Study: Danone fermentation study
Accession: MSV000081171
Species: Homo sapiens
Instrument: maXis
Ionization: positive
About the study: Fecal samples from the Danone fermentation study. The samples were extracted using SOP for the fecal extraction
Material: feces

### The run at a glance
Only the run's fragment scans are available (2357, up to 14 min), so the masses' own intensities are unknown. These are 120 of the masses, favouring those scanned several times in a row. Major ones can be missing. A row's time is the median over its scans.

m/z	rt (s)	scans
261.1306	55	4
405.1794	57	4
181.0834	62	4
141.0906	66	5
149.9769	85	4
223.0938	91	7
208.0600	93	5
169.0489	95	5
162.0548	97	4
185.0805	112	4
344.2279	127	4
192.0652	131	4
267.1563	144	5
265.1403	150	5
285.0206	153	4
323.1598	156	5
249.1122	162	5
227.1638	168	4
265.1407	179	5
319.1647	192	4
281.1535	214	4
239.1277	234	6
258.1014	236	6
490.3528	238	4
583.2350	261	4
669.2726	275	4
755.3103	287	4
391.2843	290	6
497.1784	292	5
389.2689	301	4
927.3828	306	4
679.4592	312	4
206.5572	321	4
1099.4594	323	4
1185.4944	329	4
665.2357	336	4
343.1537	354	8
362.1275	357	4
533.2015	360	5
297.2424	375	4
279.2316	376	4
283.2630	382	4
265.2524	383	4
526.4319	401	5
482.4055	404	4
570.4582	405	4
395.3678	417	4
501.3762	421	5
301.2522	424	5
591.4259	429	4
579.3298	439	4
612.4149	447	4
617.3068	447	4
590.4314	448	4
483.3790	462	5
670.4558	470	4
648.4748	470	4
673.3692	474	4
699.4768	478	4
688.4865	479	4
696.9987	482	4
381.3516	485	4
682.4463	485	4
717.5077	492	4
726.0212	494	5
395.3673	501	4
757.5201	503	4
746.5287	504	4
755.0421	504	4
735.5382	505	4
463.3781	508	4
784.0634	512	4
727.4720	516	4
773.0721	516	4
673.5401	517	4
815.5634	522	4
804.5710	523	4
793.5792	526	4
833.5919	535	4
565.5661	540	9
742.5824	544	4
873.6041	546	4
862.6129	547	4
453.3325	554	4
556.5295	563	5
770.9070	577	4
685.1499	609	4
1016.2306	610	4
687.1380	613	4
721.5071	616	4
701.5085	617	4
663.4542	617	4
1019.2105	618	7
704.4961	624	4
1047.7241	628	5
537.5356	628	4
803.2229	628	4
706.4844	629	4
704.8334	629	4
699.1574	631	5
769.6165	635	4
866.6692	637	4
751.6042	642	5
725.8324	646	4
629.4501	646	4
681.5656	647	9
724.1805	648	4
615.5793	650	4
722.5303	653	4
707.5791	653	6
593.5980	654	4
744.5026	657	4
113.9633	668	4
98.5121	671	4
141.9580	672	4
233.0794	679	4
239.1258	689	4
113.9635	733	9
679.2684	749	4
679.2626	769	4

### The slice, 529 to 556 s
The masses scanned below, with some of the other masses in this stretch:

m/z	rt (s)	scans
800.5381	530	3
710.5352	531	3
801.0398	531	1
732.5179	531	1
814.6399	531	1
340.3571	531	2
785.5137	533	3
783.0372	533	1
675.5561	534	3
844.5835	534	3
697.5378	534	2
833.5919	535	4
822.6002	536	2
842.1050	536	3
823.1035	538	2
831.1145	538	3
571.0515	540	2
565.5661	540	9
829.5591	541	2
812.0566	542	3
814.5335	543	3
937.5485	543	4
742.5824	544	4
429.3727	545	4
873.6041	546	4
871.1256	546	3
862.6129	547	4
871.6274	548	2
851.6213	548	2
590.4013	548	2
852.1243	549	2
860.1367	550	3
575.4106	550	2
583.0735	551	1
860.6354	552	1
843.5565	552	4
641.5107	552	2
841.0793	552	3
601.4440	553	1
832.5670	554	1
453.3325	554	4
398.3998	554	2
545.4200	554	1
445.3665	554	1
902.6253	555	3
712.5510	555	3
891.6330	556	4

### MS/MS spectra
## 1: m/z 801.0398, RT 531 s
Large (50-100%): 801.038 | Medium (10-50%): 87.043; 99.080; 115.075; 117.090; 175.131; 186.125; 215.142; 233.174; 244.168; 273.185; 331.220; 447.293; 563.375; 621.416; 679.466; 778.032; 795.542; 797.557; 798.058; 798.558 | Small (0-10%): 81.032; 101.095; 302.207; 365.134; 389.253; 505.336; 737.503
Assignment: Low-mass fragments fit 115.075 C6H11O2+, 99.080 C6H11O+, 87.043 C4H7O2+.

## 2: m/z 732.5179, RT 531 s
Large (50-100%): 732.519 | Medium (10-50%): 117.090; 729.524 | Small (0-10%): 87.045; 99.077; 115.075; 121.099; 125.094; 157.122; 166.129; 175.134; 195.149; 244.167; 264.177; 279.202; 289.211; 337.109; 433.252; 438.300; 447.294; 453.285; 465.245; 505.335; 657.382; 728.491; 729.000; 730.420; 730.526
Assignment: Ion C44H71NNaO6+, likely [M+Na]+ of C44H71NO6; structure open. Estimated probability 0.91. Likely class: Steroids and steroid derivatives. Another ion of the same compound would help confirm this.
Peaks: m/z 87.045 C4H7O2+; m/z 115.075 C6H11O2+; m/z 117.090 C6H13O2+; m/z 125.094 C6H14NaO+; m/z 157.122 C9H17O2+; m/z 175.134 C12H17N+•; m/z 244.167 C14H23NNaO+; m/z 289.211 C17H30NaO2+; m/z 438.300 C28H40NO3+; m/z 465.245 C26H36NNaO5+•; m/z 505.335 C27H48NNaO6+•; m/z 732.519 precursor

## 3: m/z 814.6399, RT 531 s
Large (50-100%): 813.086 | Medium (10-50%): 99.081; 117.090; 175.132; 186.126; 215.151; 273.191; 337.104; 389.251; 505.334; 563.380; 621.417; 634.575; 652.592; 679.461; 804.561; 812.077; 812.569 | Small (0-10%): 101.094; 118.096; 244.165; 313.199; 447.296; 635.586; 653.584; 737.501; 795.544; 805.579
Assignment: Ion formula probably C46H88NO10+.

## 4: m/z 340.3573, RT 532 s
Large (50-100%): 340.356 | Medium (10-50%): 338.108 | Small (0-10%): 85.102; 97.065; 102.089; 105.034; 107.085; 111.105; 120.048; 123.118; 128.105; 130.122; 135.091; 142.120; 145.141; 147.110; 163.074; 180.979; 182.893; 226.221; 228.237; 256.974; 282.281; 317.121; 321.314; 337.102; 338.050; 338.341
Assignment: Ion formula probably C22H46NO+.

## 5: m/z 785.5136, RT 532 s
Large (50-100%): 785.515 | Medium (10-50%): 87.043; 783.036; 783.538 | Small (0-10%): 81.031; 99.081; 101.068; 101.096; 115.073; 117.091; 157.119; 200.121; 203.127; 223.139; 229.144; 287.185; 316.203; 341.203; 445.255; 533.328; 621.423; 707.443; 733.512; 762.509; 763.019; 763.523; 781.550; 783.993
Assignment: Low-mass fragments fit 117.091 C6H13O2+, 87.043 C4H7O2+.

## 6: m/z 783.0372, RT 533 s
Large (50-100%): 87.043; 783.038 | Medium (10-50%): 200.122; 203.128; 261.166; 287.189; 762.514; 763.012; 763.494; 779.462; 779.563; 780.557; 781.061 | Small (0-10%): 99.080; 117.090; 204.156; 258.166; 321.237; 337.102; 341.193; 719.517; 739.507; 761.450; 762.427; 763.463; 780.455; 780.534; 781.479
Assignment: Low-mass fragments fit 99.080 C6H11O+, 87.043 C4H7O2+.

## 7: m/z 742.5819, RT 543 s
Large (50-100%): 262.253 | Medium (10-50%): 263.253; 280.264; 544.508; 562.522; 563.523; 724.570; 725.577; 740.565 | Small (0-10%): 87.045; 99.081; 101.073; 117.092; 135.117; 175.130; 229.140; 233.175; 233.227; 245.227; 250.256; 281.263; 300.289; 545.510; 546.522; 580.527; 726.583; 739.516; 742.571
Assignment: Ion C42H80NO9+, likely [M+H]+ of C42H79NO9; structure open. Estimated probability 0.98. Likely class: Sphingolipids.
Peaks: m/z 117.092 C6H13O2+; m/z 233.175 C12H25O4+; m/z 262.253 C18H32N+; m/z 280.264 C18H34NO+; m/z 300.289 C18H38NO2+; m/z 544.508 C36H66NO2+; m/z 545.510 C33H69O5+; m/z 546.522 C36H68NO2+; m/z 580.527 C36H70NO4+; m/z 724.570 C42H78NO8+; m/z 725.577 C42H79NO8+•

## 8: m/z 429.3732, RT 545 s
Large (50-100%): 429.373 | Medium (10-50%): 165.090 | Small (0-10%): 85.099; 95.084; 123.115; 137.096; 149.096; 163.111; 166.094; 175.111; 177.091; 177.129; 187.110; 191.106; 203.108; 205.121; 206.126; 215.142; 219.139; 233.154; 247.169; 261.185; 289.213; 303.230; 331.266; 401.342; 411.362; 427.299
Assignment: The ion is C29H49O2+. Estimated probability 0.96. Likely class: Prenol lipids.
Peaks: m/z 149.096 C10H13O+; m/z 163.111 C11H15O+; m/z 165.090 C10H13O2+; m/z 175.111 C12H15O+; m/z 177.091 C11H13O2+; m/z 191.106 C12H15O2+; m/z 205.121 C13H17O2+; m/z 233.154 C15H21O2+; m/z 247.169 C16H23O2+; m/z 261.185 C17H25O2+; m/z 411.362 C29H47O+; m/z 429.373 precursor

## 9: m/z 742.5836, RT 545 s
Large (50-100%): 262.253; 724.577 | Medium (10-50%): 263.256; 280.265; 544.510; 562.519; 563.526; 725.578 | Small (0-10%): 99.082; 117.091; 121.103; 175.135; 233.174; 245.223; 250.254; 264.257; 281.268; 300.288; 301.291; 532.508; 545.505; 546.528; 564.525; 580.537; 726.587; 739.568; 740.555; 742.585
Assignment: Ion C42H80NO9+, likely [M+H]+ of C42H79NO9; structure open. Estimated probability 0.99. Likely class: Sphingolipids.
Peaks: m/z 262.253 C18H32N+; m/z 300.288 C18H38NO2+; m/z 532.508 C35H66NO2+; m/z 544.510 C36H66NO2+; m/z 545.505 C40H65+; m/z 562.519 C36H68NO3+; m/z 725.578 C42H79NO8+•; m/z 742.585 precursor

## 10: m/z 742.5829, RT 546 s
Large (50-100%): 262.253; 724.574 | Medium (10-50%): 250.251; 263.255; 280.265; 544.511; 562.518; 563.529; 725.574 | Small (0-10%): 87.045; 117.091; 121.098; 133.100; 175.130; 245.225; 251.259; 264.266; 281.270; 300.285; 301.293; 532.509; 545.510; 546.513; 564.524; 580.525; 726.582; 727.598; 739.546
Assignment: Ion C42H80NO9+, likely [M+H]+ of C42H79NO9; structure open. Estimated probability 0.99. Likely class: Sphingolipids.
Peaks: m/z 117.091 C6H13O2+; m/z 245.225 C18H29+; m/z 250.251 C17H32N+; m/z 262.253 C18H32N+; m/z 545.510 C33H69O5+; m/z 562.518 C36H68NO3+

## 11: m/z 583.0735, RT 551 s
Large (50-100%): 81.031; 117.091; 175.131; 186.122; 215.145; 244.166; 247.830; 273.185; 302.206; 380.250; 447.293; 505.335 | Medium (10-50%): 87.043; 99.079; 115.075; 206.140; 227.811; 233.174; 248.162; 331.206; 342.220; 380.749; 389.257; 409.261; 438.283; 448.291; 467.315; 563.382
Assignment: Low-mass fragments fit 117.091 C6H13O2+, 115.075 C6H11O2+.

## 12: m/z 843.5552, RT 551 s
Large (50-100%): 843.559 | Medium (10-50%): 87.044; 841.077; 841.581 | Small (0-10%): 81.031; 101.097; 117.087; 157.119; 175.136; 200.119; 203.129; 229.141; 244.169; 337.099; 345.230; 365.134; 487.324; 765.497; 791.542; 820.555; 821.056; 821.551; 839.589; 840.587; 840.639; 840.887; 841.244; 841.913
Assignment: Low-mass fragments fit 101.097 C6H13O+, 87.044 C4H7O2+.

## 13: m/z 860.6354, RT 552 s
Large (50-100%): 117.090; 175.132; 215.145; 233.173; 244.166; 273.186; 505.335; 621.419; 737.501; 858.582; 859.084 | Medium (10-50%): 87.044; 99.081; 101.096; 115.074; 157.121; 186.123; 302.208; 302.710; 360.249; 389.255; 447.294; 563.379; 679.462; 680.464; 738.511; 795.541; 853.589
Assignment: Low-mass fragments fit 101.096 C6H13O+, 99.081 C6H11O+, 87.044 C4H7O2+.

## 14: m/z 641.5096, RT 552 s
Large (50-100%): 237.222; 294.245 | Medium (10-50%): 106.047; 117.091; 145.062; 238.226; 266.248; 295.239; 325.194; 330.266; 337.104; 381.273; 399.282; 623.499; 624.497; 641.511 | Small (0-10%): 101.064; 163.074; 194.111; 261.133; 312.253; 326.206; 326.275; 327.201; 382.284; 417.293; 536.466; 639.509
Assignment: The ion is C36H69N2O7+. This scan alone may not settle the call.

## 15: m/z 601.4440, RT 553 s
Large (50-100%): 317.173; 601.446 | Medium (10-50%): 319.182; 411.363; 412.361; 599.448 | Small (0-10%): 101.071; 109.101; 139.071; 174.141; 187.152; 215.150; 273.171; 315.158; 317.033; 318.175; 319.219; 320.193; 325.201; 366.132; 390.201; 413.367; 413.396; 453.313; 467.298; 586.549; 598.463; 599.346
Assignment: Ion formula probably C37H61O6+. This scan alone may not settle the call. Estimated probability 0.78.
Peaks: m/z 315.158 C19H23O4+; m/z 317.173 C19H25O4+; m/z 411.363 C29H47O+; m/z 601.446 precursor

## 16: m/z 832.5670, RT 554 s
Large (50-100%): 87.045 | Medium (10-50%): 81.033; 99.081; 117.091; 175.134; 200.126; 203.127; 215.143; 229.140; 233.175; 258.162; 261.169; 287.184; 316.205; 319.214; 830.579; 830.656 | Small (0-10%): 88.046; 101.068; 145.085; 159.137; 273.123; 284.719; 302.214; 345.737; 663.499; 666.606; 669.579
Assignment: Low-mass fragments fit 117.091 C6H13O2+, 99.081 C6H11O+, 87.045 C4H7O2+.

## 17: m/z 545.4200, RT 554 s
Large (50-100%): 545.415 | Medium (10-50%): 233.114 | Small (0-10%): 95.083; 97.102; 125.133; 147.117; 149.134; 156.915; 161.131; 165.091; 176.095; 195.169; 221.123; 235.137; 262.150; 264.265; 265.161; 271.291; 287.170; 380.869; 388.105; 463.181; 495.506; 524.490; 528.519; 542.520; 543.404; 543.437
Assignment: Ion formula probably C34H57O5+.

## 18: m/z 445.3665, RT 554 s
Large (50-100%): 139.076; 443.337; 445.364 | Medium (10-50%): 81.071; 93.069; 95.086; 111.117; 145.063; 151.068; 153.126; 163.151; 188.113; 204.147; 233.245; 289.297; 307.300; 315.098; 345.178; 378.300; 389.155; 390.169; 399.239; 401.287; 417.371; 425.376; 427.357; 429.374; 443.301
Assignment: Ion formula probably C29H49O3+. This scan alone may not settle the call.

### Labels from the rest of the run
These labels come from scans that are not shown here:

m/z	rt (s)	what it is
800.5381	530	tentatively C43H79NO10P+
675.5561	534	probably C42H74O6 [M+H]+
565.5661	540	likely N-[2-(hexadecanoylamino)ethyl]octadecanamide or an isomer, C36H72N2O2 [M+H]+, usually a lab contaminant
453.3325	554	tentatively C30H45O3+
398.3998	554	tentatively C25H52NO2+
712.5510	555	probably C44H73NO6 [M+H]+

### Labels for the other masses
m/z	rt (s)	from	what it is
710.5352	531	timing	probably [M+H]+ of the molecule that gives 732.5179 (C44H71NO6)
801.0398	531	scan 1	unknown
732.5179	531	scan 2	probably C44H71NO6 [M+Na]+
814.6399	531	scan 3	tentatively C46H88NO10+
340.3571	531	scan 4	tentatively C22H46NO+
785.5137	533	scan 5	unknown
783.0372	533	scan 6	unknown
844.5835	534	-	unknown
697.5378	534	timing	probably [M+Na]+ of the molecule that gives 675.5561 (C42H74O6)
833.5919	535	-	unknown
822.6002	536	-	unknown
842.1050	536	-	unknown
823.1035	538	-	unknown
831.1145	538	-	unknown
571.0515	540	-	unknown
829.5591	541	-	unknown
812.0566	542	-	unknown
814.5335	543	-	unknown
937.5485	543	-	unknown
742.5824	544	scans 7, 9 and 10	probably C42H79NO9 [M+H]+
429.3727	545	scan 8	C29H49O2+
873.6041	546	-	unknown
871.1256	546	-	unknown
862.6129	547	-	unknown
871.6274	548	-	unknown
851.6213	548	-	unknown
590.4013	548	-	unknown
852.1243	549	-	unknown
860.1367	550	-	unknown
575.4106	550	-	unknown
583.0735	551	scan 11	unknown
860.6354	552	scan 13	unknown
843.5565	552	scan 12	unknown
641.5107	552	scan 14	probably C36H69N2O7+
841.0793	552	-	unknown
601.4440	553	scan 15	tentatively C37H61O6+
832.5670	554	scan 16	unknown
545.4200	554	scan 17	tentatively C34H57O5+
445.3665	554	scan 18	tentatively C29H49O3+
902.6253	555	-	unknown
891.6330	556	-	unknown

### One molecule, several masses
- At 531 s, 2 masses probably come from one molecule, C44H71NO6: 732.5179 [M+Na]+ and 710.5352 [M+H]+.
- At 534 s, 2 masses probably come from one molecule, C42H74O6: 675.5561 [M+H]+ and 697.5378 [M+Na]+.